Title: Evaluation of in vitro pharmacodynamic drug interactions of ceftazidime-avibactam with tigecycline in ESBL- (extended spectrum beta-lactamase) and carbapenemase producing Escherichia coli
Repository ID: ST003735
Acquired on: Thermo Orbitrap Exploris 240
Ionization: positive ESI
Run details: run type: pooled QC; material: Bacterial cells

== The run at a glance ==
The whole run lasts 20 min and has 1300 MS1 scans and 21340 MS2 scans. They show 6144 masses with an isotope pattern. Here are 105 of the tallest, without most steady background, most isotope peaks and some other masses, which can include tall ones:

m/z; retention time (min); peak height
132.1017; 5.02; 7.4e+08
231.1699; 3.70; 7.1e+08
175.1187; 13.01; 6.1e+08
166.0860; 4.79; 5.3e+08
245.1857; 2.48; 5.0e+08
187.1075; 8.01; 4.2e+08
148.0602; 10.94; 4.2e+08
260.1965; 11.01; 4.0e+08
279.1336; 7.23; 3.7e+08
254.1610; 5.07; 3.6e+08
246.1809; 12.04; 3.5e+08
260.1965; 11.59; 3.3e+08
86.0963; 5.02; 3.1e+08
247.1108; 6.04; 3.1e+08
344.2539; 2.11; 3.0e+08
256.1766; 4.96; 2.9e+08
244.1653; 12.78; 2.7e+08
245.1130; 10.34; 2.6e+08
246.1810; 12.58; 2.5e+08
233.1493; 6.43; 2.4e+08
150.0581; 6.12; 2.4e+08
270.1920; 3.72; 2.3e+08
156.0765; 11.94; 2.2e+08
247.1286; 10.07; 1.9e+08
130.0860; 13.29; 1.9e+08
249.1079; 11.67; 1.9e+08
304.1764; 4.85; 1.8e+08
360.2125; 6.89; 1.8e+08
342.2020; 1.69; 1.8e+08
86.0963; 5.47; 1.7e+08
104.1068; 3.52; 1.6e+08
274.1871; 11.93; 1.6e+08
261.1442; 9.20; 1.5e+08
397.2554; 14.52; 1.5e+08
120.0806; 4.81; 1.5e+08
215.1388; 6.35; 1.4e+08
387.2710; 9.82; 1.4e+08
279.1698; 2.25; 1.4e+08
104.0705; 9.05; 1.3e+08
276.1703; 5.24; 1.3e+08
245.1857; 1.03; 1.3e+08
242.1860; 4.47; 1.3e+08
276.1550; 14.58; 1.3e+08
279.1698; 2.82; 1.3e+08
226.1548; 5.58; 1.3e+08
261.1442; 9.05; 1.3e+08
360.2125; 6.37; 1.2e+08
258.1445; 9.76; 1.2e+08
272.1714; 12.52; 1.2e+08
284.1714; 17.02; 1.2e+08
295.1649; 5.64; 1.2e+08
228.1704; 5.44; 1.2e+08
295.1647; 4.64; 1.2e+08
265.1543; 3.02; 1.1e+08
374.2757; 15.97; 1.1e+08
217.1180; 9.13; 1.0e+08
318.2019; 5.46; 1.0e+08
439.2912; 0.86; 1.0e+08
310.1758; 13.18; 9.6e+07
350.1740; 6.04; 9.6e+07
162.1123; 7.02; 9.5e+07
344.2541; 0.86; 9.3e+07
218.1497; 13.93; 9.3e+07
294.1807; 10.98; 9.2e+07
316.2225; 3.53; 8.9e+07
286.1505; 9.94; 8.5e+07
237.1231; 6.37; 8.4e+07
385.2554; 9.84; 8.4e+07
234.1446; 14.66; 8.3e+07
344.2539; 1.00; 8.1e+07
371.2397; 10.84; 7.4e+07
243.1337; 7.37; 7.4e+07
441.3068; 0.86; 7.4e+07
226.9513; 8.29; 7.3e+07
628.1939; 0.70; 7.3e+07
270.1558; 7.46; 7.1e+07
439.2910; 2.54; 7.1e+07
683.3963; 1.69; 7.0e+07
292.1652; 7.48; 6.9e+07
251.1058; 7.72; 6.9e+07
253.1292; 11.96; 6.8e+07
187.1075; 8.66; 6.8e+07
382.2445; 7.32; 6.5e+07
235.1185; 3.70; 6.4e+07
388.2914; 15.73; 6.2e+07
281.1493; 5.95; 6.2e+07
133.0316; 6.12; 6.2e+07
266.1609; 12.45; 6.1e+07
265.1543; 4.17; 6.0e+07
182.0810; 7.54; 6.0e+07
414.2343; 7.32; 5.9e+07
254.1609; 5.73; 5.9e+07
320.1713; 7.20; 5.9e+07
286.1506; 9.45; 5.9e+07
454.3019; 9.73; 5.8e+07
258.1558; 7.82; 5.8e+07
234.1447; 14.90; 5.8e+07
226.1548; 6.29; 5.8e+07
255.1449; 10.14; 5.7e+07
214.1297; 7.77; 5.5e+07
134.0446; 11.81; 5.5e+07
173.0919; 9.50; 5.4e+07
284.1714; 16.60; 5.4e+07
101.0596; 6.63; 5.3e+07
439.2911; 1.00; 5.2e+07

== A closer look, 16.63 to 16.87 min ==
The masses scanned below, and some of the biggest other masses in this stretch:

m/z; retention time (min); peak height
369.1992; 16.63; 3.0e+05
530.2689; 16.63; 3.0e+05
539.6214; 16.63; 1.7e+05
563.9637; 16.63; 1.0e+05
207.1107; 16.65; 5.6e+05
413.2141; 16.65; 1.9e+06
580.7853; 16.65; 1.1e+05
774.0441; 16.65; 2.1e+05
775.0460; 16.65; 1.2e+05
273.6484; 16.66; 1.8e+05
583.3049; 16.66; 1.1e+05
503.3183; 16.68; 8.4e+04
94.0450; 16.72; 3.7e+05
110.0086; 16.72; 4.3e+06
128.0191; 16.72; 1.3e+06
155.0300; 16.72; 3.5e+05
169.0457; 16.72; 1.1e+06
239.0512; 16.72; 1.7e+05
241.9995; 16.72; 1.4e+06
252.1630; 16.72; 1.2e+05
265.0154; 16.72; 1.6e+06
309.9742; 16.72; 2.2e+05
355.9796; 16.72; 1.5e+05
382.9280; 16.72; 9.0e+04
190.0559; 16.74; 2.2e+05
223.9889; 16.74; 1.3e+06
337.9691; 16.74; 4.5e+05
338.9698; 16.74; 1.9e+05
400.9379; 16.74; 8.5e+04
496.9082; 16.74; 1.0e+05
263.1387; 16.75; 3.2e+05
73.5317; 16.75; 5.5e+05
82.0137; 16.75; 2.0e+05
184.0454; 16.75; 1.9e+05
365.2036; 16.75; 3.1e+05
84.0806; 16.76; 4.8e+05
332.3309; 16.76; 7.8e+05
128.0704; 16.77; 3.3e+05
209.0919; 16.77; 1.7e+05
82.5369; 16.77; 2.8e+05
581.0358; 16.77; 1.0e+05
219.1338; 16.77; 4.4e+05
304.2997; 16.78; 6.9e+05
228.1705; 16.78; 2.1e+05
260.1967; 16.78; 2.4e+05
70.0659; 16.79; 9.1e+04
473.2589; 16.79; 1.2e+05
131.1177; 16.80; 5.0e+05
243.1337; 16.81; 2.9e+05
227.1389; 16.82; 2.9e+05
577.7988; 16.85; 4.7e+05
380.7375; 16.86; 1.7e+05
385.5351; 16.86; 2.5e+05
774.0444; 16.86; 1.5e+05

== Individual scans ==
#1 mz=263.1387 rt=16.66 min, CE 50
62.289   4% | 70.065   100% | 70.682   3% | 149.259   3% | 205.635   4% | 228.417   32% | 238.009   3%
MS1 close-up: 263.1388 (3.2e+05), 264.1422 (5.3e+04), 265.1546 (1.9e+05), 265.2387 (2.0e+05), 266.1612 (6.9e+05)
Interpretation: Ion C14H19N2O3+, likely [M+H]+ of C14H18N2O3; structure open. A better scan would help confirm this.
Peaks: 70.065 = C4H8N+

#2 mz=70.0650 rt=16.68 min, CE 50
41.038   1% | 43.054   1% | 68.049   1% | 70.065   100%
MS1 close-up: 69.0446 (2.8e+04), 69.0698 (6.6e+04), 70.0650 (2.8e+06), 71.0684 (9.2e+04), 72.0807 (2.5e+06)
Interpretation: The ion is C4H8N+. May be an in-source fragment.
Peaks: 41.038 = C3H5+ | 43.054 = C3H7+ | 70.065 = C4H8N+ (precursor)

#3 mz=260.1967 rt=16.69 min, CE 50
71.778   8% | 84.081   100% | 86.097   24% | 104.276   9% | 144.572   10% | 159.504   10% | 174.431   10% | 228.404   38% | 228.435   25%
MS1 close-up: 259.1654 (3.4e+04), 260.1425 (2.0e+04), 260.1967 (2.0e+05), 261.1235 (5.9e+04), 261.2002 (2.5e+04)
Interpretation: Ion C12H26N3O3+, likely [M+H]+ of C12H25N3O3; structure open. Class: Carboxylic acids and derivatives.
Peaks: 84.081 = C5H10N+ | 86.097 = C5H12N+

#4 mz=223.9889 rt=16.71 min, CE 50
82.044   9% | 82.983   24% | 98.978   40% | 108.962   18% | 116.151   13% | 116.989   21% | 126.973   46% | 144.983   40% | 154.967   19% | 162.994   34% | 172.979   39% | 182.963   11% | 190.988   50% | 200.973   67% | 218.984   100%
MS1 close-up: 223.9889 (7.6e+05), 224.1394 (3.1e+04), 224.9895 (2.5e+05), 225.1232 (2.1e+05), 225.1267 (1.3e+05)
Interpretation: Likely inorganic or metal-containing ion.

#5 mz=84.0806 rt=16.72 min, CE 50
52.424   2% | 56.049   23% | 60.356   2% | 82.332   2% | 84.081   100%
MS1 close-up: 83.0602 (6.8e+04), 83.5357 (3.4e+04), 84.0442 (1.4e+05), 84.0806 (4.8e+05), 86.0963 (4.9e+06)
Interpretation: Ion C5H10N+, likely [M+H]+ of C5H9N; structure open. A better scan would help confirm this.
Possible structures (probability): Pentanenitrile, CCCCC#N as [M+H]+, p=17% | Prolinol, OCC1CCCN1 as [M+H-H2O]+, p=3% | not listed, p=80%
Peaks: 56.049 = C3H6N+ | 84.081 = C5H10N+ (precursor)

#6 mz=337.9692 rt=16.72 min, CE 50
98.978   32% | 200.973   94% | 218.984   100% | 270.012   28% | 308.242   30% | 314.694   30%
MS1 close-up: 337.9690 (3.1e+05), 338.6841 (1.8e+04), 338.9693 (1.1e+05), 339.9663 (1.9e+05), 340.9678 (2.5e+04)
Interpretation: Likely inorganic or metal-containing ion.

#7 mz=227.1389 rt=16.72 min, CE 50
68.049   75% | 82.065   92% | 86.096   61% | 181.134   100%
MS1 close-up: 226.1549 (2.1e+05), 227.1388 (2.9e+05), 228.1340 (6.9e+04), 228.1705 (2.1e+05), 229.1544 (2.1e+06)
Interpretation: Ion C11H19N2O3+, likely [M+H]+ of C11H18N2O3; structure open. Class: Carboxylic acids and derivatives.
Possible structures for C11H18N2O3 [M+H]+ (probability): 2-(2-aminopent-4-ynoylamino)-3-methylpentanoic acid, C#CCC(N)C(=O)NC(C(=O)O)C(C)CC (in silico), p=10% | not listed, p=90%
Peaks: 68.049 = C4H6N+ | 82.065 = C5H8N+ | 86.096 = C5H12N+ | 181.134 = C10H17N2O+

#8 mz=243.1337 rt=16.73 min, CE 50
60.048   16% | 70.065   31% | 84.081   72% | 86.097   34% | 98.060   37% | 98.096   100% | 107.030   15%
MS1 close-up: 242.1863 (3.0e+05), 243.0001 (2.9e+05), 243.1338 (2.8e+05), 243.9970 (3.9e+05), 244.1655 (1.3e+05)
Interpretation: The ion is C11H19N2O4+.
Peaks: 70.065 = C4H8N+ | 84.081 = C5H10N+ | 86.097 = C5H12N+ | 98.060 = C5H8NO+ | 98.096 = C6H12N+

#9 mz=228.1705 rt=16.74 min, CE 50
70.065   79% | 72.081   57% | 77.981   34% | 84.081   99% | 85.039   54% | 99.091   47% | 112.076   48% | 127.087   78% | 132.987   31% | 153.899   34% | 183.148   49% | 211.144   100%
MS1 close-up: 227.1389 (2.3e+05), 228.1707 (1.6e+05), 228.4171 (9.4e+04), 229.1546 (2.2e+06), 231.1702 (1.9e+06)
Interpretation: The ion is C11H22N3O2+.
Peaks: 70.065 = C4H8N+ | 72.081 = C4H10N+ | 84.081 = C5H10N+ | 85.039 = C3H5N2O+ | 99.091 = C5H11N2+ | 112.076 = C6H10NO+ | 127.087 = C6H11N2O+ | 183.148 = C10H19N2O+ | 211.144 = C11H19N2O2+

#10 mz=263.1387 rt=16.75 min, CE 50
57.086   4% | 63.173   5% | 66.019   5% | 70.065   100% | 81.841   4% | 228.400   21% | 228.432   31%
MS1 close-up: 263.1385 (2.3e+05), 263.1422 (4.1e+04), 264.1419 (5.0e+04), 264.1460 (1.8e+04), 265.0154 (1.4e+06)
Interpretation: Ion C14H19N2O3+, likely [M+H]+ of C14H18N2O3; structure open.
Peaks: 70.065 = C4H8N+

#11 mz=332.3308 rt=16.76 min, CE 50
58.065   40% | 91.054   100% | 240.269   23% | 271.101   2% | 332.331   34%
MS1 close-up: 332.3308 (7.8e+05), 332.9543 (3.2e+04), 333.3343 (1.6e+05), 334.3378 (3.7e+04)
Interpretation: [M]+ of C23H42N: Benzyl-dimethyl-tetradecylammonium, CCCCCCCCCCCCCC[N+](C)(C)Cc1ccccc1, or an isomer much like it.
Peaks: 58.065 = C3H8N+ | 91.054 = C7H7+ | 240.269 = C16H34N+ | 332.331 = C23H42N+ (precursor)

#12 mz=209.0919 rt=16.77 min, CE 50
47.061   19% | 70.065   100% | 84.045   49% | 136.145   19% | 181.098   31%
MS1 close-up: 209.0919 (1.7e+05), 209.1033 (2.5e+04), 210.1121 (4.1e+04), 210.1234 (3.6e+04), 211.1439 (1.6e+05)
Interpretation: The ion is C10H13N2O3+. Class: Carboxylic acids and derivatives.
Possible structures for C10H14N2O4 [M+H-H2O]+ (probability): PyroGlu-Pro, O=C1CCC(C(=O)N2CCCC2C(=O)O)N1, p=16% | not listed, p=84%
Peaks: 70.065 = C4H8N+ | 84.045 = C4H6NO+

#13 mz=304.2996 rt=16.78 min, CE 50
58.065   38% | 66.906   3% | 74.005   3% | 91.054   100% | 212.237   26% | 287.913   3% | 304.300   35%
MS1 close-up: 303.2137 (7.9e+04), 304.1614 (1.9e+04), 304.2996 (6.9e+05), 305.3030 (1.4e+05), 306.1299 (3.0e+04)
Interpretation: The ion is C21H38N+. Class: Benzene and substituted derivatives.
Peaks: 58.065 = C3H8N+ | 91.054 = C7H7+ | 212.237 = C14H30N+ | 304.300 = C21H38N+ (precursor)

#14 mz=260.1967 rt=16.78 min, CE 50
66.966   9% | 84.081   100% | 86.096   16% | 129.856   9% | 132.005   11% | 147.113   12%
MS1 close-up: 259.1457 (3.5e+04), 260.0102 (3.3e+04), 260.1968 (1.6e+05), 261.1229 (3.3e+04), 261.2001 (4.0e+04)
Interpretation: Ion C12H26N3O3+, likely [M+H]+ of C12H25N3O3; structure open. Class: Carboxylic acids and derivatives.
Possible structures for C12H25N3O3 [M+H]+ (probability): leucyllysine, CC(C)CC(N)C(=O)NC(CCCCN)C(=O)O, p=4% | H-Lys-Leu-OH, CC(C)CC(NC(=O)C(N)CCCCN)C(=O)O, p=3% | Lysyl-Isoleucine, CCC(C)C(NC(=O)C(N)CCCCN)C(=O)O, p=3% | not listed, p=90%
Peaks: 84.081 = C5H10N+ | 86.096 = C5H12N+ | 147.113 = C6H15N2O2+

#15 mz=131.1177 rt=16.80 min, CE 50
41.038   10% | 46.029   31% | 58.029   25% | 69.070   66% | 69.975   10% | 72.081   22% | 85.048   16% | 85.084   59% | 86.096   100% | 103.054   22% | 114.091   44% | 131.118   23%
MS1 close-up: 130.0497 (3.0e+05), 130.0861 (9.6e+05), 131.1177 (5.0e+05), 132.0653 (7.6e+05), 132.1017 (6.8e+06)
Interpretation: Ion C6H15N2O+, likely [M+H]+ of C6H14N2O; structure open. Class: Carboxylic acids and derivatives.
Possible structures for C6H14N2O [M+H]+ (probability): N-(5-aminopentyl)formamide, NCCCCCNC=O, p=45% | not listed, p=55%
Peaks: 41.038 = C3H5+ | 46.029 = CH4NO+ | 58.029 = C2H4NO+ | 69.070 = C5H9+ | 72.081 = C4H10N+ | 86.096 = C5H12N+ | 114.091 = C6H12NO+ | 131.118 = C6H15N2O+ (precursor)

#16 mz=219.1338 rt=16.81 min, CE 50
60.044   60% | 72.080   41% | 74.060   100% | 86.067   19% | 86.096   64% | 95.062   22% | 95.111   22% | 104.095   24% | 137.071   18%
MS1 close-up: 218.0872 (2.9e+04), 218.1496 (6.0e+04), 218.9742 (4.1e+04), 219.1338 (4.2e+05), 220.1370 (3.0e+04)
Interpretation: The ion is C9H19N2O4+.
Peaks: 60.044 = C2H6NO+ | 72.080 = C4H10N+ | 74.060 = C3H8NO+ | 86.096 = C5H12N+ | 137.071 = C7H9N2O+

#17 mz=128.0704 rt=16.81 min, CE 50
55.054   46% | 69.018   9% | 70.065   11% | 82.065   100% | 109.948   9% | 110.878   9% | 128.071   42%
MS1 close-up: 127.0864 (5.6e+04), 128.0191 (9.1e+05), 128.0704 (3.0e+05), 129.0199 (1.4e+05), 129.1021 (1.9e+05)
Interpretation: The ion is C6H10NO2+.
Peaks: 55.054 = C4H7+ | 70.065 = C4H8N+ | 82.065 = C5H8N+ | 128.071 = C6H10NO2+ (precursor)

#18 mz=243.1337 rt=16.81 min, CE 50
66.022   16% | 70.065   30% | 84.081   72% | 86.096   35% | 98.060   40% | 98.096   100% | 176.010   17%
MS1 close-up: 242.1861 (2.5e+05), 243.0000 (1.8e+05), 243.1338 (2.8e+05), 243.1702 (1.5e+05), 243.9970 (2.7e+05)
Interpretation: The ion is C11H19N2O4+.
Peaks: 66.022 = C3H2N2+• | 70.065 = C4H8N+ | 84.081 = C5H10N+ | 86.096 = C5H12N+ | 98.060 = C5H8NO+ | 98.096 = C6H12N+

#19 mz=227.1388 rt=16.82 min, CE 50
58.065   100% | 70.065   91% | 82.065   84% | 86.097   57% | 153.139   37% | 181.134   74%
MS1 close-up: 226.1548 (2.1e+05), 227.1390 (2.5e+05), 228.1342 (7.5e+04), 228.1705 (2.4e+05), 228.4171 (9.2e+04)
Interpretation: Ion C11H19N2O3+, likely [M+H]+ of C11H18N2O3; structure open. Class: Carboxylic acids and derivatives.
Possible structures for C11H18N2O3 [M+H]+ (probability): cyclo(L-Leu-L-4-Hyp), CC(C)CC1NC(=O)C2CC(O)CN2C1=O, p=12% | CC(C)CC1NC(=O)C2C(O)CCN2C1=O, p=10% | CCC(C)C1NC(=O)C2C(O)CCN2C1=O, p=7% | CCC(C)C1NC(=O)C2CCC(O)N2C1=O, p=4% | Staphyloamide A, CCC(C)C1NC(=O)C2(O)CCCN2C1=O, p=4% | not listed, p=63%
Peaks: 58.065 = C3H8N+ | 70.065 = C4H8N+ | 82.065 = C5H8N+ | 86.097 = C5H12N+ | 153.139 = C9H17N2+ | 181.134 = C10H17N2O+

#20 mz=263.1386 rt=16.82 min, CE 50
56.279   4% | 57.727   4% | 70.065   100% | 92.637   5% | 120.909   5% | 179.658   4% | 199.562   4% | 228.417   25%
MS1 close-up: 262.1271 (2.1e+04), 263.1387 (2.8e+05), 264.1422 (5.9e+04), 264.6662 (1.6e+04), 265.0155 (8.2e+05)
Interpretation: Ion C14H19N2O3+, likely [M+H]+ of C14H18N2O3; structure open. A better scan would help confirm this.
Peaks: 70.065 = C4H8N+

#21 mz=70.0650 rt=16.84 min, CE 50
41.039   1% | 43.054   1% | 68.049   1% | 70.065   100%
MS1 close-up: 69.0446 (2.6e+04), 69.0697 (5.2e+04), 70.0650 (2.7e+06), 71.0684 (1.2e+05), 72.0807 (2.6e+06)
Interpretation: The ion is C4H8N+.
Peaks: 41.039 = C3H5+ | 43.054 = C3H7+ | 70.065 = C4H8N+ (precursor)

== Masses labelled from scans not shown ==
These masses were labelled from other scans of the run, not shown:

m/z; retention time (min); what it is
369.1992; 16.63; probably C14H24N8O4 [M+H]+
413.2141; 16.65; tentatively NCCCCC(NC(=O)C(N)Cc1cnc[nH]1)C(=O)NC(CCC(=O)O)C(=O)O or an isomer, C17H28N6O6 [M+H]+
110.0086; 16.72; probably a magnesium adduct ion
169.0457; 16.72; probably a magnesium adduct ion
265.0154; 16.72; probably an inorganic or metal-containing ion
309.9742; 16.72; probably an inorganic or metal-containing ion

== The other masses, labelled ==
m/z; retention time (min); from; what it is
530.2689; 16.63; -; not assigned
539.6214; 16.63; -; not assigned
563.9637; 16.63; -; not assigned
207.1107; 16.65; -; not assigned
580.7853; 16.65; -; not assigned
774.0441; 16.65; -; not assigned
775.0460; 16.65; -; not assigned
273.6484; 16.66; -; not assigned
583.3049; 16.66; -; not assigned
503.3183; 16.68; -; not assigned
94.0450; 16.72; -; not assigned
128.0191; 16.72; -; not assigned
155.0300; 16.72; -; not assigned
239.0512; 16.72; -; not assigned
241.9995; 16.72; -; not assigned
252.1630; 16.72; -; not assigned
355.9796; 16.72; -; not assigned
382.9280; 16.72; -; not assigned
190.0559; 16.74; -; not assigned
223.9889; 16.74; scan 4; probably an inorganic or metal-containing ion
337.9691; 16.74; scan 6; probably an inorganic or metal-containing ion
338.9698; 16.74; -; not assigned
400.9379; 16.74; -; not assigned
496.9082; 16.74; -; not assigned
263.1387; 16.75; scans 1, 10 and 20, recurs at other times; probably C14H18N2O3 [M+H]+ (perhaps background, or a peak's tail)
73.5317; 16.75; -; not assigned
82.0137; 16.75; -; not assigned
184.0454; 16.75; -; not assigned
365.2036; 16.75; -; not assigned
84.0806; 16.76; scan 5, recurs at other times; probably C5H9N [M+H]+ (perhaps background, or a peak's tail)
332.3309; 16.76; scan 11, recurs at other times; Benzyl-dimethyl-tetradecylammonium or an isomer, C23H42N [M]+, usually a lab contaminant (perhaps background, or a peak's tail)
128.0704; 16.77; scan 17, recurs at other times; C6H10NO2+ (perhaps background, or a peak's tail)
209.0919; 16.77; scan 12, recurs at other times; C10H13N2O3+ (perhaps background, or a peak's tail)
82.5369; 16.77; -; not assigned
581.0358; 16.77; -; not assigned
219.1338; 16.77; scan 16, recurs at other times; C9H19N2O4+ (perhaps background, or a peak's tail)
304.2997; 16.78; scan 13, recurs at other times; C21H38N+ (perhaps background, or a peak's tail)
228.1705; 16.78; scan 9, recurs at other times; C11H22N3O2+ (perhaps background, or a peak's tail)
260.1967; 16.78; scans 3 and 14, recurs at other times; probably C12H25N3O3 [M+H]+ (perhaps background, or a peak's tail)
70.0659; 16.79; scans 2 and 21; C4H8N+
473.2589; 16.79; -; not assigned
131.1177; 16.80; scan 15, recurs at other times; probably C6H14N2O [M+H]+ (perhaps background, or a peak's tail)
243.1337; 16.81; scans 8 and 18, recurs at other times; C11H19N2O4+ (perhaps background, or a peak's tail)
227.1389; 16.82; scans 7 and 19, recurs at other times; probably C11H18N2O3 [M+H]+ (perhaps background, or a peak's tail)
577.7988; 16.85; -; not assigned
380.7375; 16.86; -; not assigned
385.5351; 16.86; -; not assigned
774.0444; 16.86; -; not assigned